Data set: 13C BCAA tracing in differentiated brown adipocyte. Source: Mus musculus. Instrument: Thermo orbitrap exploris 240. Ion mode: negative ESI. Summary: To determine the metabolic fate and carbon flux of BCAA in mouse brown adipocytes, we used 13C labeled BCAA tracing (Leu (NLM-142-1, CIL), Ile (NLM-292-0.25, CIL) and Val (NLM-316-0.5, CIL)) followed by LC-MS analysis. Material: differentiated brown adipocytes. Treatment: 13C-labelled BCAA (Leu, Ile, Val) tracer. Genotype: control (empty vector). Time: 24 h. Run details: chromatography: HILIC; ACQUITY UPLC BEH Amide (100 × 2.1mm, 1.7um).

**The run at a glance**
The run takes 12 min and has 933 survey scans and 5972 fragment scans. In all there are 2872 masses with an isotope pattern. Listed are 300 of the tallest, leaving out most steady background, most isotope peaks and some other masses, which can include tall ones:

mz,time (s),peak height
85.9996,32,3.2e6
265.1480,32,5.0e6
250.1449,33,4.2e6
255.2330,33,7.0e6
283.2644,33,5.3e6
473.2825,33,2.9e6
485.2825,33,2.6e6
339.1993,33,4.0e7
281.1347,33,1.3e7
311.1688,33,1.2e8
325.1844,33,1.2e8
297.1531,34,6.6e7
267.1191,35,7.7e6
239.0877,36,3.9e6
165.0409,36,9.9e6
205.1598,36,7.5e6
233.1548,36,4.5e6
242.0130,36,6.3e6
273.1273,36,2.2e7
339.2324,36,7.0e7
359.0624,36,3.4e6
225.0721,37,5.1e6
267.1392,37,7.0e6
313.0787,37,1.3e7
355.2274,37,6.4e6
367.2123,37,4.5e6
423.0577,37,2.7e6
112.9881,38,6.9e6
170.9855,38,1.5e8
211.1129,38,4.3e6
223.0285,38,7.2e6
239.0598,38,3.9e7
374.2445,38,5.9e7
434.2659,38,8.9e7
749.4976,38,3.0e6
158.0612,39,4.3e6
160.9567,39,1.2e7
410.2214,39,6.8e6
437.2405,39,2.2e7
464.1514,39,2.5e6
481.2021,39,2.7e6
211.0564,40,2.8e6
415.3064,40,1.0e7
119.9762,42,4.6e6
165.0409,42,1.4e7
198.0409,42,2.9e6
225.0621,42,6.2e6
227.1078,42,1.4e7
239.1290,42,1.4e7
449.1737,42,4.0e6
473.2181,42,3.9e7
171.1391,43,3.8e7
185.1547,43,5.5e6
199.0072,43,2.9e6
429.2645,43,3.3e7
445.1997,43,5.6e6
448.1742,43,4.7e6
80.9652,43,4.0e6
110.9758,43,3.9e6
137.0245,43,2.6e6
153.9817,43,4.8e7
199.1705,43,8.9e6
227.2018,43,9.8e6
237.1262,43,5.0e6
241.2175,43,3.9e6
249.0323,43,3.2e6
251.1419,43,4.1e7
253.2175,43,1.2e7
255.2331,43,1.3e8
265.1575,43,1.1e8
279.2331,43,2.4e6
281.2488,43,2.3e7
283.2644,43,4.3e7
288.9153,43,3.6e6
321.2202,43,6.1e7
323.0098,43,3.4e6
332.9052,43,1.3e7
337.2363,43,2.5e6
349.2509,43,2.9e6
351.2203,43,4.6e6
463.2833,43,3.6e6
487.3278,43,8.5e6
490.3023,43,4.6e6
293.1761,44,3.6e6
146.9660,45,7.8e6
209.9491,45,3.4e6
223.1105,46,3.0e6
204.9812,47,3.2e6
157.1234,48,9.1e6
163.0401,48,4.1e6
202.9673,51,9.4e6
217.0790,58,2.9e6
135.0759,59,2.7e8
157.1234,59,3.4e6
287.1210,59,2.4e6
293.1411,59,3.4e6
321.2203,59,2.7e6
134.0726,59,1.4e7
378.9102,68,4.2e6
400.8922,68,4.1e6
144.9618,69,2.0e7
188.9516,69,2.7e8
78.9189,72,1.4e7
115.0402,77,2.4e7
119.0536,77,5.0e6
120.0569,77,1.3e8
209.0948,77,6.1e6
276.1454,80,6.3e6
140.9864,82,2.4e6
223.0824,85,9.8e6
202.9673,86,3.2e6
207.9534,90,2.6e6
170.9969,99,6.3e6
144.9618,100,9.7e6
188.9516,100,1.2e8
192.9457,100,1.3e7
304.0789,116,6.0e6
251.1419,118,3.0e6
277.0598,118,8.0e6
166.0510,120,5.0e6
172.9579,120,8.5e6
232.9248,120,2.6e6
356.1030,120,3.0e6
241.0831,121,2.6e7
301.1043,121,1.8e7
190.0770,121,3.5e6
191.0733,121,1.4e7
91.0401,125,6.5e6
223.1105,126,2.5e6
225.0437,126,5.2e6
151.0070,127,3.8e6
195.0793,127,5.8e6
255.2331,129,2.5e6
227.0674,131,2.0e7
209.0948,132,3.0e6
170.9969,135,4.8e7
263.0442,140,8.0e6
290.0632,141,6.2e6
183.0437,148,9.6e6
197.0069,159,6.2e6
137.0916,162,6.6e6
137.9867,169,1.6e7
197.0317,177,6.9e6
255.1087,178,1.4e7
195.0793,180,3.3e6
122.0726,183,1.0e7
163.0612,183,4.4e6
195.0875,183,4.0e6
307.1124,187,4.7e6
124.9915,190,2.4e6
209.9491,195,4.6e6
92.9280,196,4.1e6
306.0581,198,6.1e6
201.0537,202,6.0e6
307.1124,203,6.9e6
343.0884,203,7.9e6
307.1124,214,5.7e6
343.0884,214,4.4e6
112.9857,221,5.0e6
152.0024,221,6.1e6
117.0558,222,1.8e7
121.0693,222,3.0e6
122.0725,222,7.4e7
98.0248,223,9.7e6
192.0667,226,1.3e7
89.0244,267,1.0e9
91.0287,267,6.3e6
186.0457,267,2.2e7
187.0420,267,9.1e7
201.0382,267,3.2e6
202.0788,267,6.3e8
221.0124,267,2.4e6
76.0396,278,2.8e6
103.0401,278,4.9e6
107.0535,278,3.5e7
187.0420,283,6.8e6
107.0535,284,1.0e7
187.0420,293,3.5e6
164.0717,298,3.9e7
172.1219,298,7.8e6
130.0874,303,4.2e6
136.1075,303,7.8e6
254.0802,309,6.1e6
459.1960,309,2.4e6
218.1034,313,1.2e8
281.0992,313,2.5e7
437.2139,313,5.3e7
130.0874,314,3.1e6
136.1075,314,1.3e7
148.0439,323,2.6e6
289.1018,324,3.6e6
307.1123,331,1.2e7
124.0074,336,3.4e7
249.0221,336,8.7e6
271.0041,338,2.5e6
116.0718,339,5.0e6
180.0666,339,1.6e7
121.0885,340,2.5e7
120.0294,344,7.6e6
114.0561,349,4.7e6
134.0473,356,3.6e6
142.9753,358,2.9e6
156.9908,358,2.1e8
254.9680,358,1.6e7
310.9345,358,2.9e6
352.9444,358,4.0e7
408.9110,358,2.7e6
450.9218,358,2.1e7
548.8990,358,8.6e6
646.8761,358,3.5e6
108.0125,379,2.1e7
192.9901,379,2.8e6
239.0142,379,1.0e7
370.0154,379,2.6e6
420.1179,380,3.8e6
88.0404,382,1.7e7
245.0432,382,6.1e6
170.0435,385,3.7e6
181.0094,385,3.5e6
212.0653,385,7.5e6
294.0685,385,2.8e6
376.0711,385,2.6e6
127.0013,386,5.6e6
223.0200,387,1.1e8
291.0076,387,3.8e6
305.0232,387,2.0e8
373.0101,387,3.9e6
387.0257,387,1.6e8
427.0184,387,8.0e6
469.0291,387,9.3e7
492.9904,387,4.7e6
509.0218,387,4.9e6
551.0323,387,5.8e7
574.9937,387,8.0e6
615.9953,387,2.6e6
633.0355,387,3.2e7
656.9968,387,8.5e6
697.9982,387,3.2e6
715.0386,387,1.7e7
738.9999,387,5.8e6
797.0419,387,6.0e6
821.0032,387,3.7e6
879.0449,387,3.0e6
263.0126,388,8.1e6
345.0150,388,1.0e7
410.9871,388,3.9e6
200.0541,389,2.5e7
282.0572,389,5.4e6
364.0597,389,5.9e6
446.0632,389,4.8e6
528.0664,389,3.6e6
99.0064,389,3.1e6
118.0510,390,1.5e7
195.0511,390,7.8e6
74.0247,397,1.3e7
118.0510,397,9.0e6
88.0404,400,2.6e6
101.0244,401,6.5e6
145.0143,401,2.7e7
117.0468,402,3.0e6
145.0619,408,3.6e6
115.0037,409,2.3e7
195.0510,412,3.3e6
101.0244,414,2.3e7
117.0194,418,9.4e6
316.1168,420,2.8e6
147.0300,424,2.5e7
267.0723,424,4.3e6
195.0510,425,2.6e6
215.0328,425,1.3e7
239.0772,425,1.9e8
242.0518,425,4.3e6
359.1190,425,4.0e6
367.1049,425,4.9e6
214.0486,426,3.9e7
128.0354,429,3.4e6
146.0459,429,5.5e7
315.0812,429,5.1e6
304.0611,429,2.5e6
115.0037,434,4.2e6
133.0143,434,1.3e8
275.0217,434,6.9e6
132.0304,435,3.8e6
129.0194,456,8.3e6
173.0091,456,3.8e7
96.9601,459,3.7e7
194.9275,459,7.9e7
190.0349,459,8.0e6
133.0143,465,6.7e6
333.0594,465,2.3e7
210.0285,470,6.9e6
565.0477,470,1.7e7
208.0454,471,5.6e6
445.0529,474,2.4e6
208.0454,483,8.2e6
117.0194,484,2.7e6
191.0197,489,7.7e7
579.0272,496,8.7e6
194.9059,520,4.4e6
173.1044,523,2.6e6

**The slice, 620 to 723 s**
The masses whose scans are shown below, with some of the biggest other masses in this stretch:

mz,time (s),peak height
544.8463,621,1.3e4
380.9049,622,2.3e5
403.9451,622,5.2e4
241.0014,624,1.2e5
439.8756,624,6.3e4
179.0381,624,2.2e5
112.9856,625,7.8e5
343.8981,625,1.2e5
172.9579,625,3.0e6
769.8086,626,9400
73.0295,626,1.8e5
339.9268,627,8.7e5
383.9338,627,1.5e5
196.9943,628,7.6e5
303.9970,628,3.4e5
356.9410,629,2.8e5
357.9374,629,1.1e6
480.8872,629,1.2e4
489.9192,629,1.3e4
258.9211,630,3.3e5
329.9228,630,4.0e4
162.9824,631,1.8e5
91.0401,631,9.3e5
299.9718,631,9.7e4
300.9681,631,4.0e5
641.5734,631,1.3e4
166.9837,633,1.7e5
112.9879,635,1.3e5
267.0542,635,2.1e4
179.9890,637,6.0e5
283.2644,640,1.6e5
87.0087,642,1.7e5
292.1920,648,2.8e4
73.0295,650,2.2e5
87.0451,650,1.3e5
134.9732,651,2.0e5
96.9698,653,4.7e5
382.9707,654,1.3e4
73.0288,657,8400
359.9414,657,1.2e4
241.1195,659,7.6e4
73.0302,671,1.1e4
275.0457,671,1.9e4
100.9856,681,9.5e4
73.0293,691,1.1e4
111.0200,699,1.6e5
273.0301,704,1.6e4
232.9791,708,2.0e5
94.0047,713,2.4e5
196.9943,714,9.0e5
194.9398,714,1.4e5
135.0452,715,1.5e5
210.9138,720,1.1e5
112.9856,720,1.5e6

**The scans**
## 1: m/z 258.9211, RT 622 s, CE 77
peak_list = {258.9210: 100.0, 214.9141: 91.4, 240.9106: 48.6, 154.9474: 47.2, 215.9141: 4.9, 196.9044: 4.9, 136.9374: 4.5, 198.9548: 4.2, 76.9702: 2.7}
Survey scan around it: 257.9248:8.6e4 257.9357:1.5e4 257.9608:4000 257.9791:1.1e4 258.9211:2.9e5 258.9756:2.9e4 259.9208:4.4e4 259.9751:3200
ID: Likely inorganic or metal-containing ion.

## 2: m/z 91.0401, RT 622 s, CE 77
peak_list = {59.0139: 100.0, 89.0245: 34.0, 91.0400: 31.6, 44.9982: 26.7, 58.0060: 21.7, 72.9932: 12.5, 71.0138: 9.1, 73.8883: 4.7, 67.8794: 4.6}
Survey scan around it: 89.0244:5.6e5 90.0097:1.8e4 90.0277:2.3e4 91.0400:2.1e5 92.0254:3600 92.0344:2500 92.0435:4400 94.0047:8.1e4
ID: [M-H]- of C3H8O3; best candidate, uncertain: Glycerol, OCC(O)CO. Class: Organooxygen compounds.
Peaks: 44.9982 CHO2- loss of C2H6O; 59.0139 C2H3O2- loss of CH4O; 91.0400 C3H7O3- (precursor)
Chance of each structure for C3H8O3 [M-H]-: Glycerol, OCC(O)CO 67%; other 33%

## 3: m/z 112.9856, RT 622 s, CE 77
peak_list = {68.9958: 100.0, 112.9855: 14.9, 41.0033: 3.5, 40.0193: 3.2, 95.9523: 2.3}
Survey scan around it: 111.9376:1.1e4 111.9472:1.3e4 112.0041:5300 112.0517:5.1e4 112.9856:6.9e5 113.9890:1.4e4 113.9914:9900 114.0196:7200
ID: [M-H]- of C2HF3O2, probably Trifluoroacetic acid, O=C(O)C(F)(F)F. This scan alone may not settle the call.
Peaks: 68.9958 CF3- loss of CO2; 112.9855 C2F3O2- (precursor)
Chance of each structure for C2HF3O2 [M-H]-: Trifluoroacetic acid, O=C(O)C(F)(F)F 78%; other 22%

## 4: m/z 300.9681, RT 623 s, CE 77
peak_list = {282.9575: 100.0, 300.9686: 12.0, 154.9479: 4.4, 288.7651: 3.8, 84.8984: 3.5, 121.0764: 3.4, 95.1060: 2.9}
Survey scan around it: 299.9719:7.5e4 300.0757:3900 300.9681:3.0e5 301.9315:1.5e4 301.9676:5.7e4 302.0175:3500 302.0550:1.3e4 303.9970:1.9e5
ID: Likely inorganic or metal-containing ion.

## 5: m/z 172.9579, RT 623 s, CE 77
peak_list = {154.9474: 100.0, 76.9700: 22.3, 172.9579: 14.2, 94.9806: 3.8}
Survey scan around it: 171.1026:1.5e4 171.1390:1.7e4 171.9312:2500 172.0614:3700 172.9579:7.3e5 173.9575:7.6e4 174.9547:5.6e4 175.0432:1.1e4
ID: Likely inorganic or metal-containing ion.

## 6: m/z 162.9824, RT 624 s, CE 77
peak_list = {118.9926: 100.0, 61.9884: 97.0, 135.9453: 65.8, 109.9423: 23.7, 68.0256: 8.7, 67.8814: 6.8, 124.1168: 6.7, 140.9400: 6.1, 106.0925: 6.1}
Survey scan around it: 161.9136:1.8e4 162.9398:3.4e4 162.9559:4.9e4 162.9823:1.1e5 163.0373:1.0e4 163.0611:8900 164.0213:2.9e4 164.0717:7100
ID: Ion formula probably C3F5O2-. This scan alone may not settle the call. Some main peaks are unassigned, so the spectrum may be mixed. The spectrum may be mixed.

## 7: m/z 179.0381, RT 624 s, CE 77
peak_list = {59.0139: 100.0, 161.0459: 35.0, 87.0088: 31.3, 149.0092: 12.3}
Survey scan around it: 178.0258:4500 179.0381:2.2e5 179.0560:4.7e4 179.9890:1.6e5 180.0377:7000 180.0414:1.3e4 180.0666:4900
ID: Ion formula probably C6H11O4S-.
Peaks: 59.0139 C2H3O2-; 87.0088 C3H3O3- loss of C3H8OS

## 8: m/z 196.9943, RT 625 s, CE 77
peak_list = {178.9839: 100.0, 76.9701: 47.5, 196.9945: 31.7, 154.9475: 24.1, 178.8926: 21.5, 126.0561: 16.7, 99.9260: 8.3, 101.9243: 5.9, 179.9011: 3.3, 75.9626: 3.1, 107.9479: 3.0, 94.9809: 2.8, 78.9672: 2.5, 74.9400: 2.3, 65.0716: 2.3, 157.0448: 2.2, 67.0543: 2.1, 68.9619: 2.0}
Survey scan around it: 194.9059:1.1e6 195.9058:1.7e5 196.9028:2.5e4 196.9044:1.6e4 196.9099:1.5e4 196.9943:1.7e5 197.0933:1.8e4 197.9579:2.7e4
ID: Likely inorganic or metal-containing ion.

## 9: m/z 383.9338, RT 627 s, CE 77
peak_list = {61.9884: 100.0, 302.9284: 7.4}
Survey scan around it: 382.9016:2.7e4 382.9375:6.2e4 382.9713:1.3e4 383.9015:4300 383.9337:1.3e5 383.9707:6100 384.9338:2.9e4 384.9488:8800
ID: Tentative formulas, best first: C9H6NO12S2- 0.14.

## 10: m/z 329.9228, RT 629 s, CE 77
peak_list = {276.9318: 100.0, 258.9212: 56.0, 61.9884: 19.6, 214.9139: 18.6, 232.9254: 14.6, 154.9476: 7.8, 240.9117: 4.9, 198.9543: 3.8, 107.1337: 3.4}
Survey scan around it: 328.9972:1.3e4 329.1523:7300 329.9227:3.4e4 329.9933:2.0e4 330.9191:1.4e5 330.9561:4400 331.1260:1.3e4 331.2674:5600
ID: Likely inorganic or metal-containing ion.

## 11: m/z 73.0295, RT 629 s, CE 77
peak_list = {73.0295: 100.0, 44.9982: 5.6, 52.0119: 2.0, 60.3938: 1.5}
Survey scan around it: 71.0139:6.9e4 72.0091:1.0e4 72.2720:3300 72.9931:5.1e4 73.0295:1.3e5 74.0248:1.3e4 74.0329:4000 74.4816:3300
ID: Ion formula C3H5O2-; adduct and structure open. This scan alone may not settle the call.
Peaks: 44.9982 CHO2- loss of C2H4; 73.0295 C3H5O2- (precursor)
Chance of each structure for C3H6O2 [M-H]-: propionate, CCC(=O)O 9%; Hydroxyacetone, CC(=O)CO 4%; Methyl acetate, COC(C)=O 3%; other 84%

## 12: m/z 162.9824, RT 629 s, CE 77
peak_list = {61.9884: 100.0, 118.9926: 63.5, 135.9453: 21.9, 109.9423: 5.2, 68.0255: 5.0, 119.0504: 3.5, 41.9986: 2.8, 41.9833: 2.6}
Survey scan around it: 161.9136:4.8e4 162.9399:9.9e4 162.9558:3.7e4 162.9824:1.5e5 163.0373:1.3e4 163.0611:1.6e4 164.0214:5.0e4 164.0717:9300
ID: Ion formula probably C3F5O2-. This scan alone may not settle the call. Some main peaks are unassigned, so the spectrum may be mixed. The spectrum may be mixed.

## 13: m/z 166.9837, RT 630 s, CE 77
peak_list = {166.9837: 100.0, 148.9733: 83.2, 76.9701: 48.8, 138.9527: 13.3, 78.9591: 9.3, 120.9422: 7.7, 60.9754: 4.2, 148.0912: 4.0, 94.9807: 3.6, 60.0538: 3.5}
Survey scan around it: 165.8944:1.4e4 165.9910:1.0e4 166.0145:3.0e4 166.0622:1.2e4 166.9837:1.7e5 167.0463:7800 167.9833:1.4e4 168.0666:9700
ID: Likely inorganic or metal-containing ion.

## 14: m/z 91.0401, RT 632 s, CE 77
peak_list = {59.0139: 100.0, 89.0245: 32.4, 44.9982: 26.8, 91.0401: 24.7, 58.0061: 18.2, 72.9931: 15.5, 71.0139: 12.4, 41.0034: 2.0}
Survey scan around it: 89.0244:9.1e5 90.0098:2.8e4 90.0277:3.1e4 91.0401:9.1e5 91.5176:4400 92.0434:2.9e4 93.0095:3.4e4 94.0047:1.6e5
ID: [M-H]- of C3H8O3; best candidate, uncertain: Glycerol, OCC(O)CO.
Peaks: 44.9982 CHO2- loss of C2H6O; 59.0139 C2H3O2- loss of CH4O; 91.0401 C3H7O3- (precursor)
Chance of each structure for C3H8O3 [M-H]-: Glycerol, OCC(O)CO 67%; other 33%

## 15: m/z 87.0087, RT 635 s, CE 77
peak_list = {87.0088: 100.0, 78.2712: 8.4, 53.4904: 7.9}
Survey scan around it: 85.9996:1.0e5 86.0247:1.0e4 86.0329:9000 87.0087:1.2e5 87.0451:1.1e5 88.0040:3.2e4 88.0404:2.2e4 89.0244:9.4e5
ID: Ion formula C3H3O3-; adduct and structure open. This scan alone may not settle the call.

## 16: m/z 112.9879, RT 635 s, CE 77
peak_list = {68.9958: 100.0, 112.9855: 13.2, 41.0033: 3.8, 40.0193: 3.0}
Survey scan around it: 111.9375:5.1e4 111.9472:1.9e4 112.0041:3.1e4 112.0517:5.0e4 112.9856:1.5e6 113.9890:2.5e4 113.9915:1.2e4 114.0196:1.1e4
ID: Likely formula C4H2O4 ([M-H]-, ion C4HO4-).

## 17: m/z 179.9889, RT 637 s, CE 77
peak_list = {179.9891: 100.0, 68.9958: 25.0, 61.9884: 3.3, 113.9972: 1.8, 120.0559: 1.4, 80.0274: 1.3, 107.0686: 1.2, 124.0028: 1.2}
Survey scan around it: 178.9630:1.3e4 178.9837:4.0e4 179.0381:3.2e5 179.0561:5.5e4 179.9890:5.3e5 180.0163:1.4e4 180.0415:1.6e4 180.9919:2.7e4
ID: Ion formula probably C3F6NO-. This scan alone may not settle the call.
Peaks: 68.9958 CF3-; 113.9972 C2F4N- loss of CF2O; 179.9891 C3F6NO- (precursor)

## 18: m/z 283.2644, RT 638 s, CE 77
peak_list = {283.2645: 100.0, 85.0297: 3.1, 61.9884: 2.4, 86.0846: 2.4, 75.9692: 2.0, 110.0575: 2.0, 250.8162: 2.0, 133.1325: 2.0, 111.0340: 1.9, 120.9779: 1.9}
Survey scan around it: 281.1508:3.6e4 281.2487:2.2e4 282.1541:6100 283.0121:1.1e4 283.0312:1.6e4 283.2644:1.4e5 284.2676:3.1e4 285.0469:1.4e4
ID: Ion formula probably C18H35O2-.

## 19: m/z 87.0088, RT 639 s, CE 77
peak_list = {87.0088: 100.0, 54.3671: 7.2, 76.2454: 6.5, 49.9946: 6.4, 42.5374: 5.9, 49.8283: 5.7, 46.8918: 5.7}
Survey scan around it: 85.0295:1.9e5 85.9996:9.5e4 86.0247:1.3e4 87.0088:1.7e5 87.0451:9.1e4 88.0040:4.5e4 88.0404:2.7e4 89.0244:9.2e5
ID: Ion formula C3H3O3-; adduct and structure open. This scan alone may not settle the call.

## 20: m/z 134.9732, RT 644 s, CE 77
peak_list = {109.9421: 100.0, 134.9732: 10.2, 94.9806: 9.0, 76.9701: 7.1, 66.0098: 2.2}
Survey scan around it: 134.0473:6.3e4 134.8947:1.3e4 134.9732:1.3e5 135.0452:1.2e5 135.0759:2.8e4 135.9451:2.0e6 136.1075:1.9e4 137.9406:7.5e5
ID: Likely inorganic or metal-containing ion. The spectrum may be mixed.

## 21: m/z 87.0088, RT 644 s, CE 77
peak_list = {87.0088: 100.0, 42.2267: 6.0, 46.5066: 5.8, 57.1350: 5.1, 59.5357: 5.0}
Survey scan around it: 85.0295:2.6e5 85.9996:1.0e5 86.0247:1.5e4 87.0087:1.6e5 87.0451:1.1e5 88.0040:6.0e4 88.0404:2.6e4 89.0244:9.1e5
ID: Ion formula C3H3O3-; adduct and structure open. This scan alone may not settle the call.

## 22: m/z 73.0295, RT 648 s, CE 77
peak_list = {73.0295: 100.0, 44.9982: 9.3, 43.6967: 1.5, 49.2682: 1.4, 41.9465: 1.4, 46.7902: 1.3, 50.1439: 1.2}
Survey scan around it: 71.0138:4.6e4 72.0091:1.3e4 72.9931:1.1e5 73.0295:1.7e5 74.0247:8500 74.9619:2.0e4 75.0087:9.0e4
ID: Ion formula C3H5O2-; adduct and structure open.
Peaks: 44.9982 CHO2- loss of C2H4; 73.0295 C3H5O2- (precursor)
Chance of each structure for C3H6O2 [M-H]-: propionate, CCC(=O)O 10%; Hydroxyacetone, CC(=O)CO 4%; other 86%

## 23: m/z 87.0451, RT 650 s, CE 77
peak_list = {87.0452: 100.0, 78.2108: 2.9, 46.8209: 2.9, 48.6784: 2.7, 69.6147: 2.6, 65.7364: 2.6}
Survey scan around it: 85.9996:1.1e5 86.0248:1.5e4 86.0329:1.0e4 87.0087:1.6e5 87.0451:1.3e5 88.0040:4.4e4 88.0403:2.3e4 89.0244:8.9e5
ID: Ion formula probably C4H7O2-. This scan alone may not settle the call. The spectrum may be mixed.

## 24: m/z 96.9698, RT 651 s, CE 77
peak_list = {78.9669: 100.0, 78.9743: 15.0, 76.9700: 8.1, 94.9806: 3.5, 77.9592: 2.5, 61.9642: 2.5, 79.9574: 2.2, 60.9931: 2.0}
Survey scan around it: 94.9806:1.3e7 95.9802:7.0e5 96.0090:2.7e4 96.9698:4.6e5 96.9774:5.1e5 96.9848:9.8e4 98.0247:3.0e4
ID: Likely inorganic or metal-containing ion. The spectrum may be mixed.

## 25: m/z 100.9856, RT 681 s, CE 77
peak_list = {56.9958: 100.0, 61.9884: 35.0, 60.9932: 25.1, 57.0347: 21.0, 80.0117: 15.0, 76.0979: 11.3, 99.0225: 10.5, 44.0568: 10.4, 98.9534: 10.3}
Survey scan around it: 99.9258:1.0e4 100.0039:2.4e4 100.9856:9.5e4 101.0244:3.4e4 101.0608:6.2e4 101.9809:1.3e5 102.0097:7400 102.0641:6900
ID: Losses from the precursor: CO2 to 56.9958. The spectrum may be mixed.

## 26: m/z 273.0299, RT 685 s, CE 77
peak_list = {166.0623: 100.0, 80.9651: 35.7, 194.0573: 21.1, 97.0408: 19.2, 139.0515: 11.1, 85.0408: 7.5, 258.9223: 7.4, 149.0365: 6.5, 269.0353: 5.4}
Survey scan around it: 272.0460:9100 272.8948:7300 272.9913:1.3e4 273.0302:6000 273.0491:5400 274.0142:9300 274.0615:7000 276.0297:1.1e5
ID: Tentative formulas, best first: C8H9N4O5S- 0.96. The first would be C8H10N4O5S as [M-H]-. If C8H9N4O5S-: fragment formulas: 194.0573 C8H8N3O3-, 166.0623 C7H8N3O2-, 149.0365 C7H5N2O2-, 139.0515 C6H7N2O2-, 97.0408 C4H5N2O-, 85.0408 C3H5N2O-, 80.9651 HO3S-. The spectrum may be mixed.

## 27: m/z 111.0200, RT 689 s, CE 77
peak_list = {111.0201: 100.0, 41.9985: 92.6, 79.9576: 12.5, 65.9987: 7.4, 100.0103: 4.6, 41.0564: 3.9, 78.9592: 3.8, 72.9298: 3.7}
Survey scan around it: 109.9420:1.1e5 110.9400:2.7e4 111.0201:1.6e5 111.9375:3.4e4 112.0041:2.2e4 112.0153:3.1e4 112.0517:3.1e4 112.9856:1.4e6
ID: Likely formula C4H4N2O2 ([M-H]-, ion C4H3N2O2-).
Peaks: 41.9985 CNO- loss of C3H3NO; 65.9987 C3NO- loss of CH3NO; 111.0201 C4H3N2O2- (precursor)
Chance of each structure for C4H4N2O2 [M-H]-: Uracil, O=c1cc[nH]c(=O)[nH]1 36%; 2-methylideneimidazolidine-4,5-dione, C=C1NC(=O)C(=O)N1 5%; 5-methylimidazole-2,4-dione, CC1=NC(=O)NC1=O 3%; pyrazine-2,5-diol, Oc1cnc(O)cn1 3%; other 53%

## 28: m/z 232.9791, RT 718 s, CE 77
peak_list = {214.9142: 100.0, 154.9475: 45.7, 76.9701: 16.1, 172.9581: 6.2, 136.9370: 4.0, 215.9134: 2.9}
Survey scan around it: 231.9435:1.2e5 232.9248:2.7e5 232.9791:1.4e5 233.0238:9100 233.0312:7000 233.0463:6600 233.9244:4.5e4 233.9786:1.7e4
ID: Likely inorganic or metal-containing ion. The spectrum may be mixed.

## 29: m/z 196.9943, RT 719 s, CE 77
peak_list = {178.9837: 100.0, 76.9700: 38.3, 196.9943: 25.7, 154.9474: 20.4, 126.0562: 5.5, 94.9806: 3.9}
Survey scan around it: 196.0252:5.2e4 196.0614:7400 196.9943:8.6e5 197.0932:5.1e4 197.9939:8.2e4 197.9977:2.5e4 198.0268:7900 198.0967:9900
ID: Likely inorganic or metal-containing ion.

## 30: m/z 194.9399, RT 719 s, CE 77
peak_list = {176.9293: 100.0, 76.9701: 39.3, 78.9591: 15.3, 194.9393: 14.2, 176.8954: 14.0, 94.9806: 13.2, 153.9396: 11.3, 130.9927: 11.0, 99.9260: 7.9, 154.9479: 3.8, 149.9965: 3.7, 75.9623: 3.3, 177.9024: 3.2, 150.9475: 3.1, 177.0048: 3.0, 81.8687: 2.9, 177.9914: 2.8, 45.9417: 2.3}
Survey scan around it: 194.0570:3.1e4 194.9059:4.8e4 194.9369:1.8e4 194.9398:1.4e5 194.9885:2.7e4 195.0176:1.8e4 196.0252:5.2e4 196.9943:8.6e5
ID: Likely inorganic or metal-containing ion.

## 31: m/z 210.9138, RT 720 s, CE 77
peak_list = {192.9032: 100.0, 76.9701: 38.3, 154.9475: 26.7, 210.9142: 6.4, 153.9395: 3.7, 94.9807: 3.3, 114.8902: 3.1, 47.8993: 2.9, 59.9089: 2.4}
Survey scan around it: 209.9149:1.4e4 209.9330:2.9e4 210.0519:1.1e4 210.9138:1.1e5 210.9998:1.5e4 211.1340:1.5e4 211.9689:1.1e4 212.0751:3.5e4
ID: Likely inorganic or metal-containing ion.

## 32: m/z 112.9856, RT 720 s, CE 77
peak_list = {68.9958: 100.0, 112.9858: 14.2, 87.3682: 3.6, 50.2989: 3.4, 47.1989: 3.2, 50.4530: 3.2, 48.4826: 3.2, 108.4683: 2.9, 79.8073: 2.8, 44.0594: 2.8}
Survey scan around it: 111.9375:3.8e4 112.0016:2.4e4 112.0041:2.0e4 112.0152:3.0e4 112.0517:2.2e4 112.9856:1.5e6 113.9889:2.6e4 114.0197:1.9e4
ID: [M-H]- of C2HF3O2, probably Trifluoroacetic acid, O=C(O)C(F)(F)F. Class: Carboxylic acids and derivatives. This scan alone may not settle the call.
Peaks: 68.9958 CF3- loss of CO2; 112.9858 C2F3O2- (precursor)
Chance of each structure for C2HF3O2 [M-H]-: Trifluoroacetic acid, O=C(O)C(F)(F)F 78%; other 22%

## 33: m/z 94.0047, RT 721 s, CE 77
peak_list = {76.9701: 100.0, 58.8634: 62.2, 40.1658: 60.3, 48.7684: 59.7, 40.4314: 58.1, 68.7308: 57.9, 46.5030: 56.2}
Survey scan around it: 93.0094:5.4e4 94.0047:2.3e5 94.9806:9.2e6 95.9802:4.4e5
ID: Likely inorganic or metal-containing ion. This scan alone may not settle the call.

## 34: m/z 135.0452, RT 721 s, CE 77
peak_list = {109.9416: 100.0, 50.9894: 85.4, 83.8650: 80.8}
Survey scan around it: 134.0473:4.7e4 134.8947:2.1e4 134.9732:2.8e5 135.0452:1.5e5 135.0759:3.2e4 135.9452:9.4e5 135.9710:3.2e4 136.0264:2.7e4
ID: Ion formula probably C8H7O2-. The spectrum may be mixed.

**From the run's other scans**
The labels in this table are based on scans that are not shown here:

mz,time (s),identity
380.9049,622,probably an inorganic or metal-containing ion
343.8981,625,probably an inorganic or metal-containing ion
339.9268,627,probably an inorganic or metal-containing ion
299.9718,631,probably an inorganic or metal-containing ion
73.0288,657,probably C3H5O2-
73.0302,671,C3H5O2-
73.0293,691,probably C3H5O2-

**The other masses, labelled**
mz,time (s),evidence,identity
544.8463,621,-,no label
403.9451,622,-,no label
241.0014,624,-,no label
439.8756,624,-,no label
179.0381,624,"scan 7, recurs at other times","tentatively C6H11O4S- (perhaps background, or a peak's tail)"
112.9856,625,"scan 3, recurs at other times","likely Trifluoroacetic acid, C2HF3O2 [M-H]-, usually a lab contaminant (perhaps background, or a peak's tail)"
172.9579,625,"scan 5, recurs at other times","probably an inorganic or metal-containing ion (perhaps background, or a peak's tail)"
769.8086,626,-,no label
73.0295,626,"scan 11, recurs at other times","probably C3H5O2- (perhaps background, or a peak's tail)"
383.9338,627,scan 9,no label
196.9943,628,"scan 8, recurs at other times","probably an inorganic or metal-containing ion (perhaps background, or a peak's tail)"
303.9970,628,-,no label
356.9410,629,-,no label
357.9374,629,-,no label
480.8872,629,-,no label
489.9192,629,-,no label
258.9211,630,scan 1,probably an inorganic or metal-containing ion
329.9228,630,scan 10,probably an inorganic or metal-containing ion
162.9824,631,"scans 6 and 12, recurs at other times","tentatively C3F5O2- (the spectrum may be mixed) (perhaps background, or a peak's tail)"
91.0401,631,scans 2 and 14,"tentatively Glycerol, C3H8O3 [M-H]-"
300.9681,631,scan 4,probably an inorganic or metal-containing ion
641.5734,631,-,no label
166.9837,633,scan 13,probably an inorganic or metal-containing ion
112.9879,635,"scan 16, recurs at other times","probably C4H2O4 [M-H]- (perhaps background, or a peak's tail)"
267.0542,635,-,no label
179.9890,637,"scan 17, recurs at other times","tentatively C3F6NO- (perhaps background, or a peak's tail)"
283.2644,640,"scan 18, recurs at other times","tentatively C18H35O2- (perhaps background, or a peak's tail)"
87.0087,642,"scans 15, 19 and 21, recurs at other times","probably C3H3O3- (perhaps background, or a peak's tail)"
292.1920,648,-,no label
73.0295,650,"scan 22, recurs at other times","C3H5O2- (perhaps background, or a peak's tail)"
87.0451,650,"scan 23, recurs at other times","tentatively C4H7O2- (the spectrum may be mixed) (perhaps background, or a peak's tail)"
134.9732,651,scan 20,probably an inorganic or metal-containing ion
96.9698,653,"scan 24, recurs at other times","probably an inorganic or metal-containing ion (perhaps background, or a peak's tail)"
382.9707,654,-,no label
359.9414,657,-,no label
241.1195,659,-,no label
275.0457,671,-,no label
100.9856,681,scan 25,no label
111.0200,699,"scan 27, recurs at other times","probably C4H4N2O2 [M-H]- (perhaps background, or a peak's tail)"
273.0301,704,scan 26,no label
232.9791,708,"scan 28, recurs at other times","probably an inorganic or metal-containing ion (perhaps background, or a peak's tail)"
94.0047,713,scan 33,probably an inorganic or metal-containing ion
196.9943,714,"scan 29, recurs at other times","probably an inorganic or metal-containing ion (perhaps background, or a peak's tail)"
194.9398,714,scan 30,probably an inorganic or metal-containing ion
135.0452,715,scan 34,tentatively C8H7O2- (the spectrum may be mixed)
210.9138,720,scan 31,probably an inorganic or metal-containing ion
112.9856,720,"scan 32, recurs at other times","likely Trifluoroacetic acid, C2HF3O2 [M-H]-, usually a lab contaminant (perhaps background, or a peak's tail)"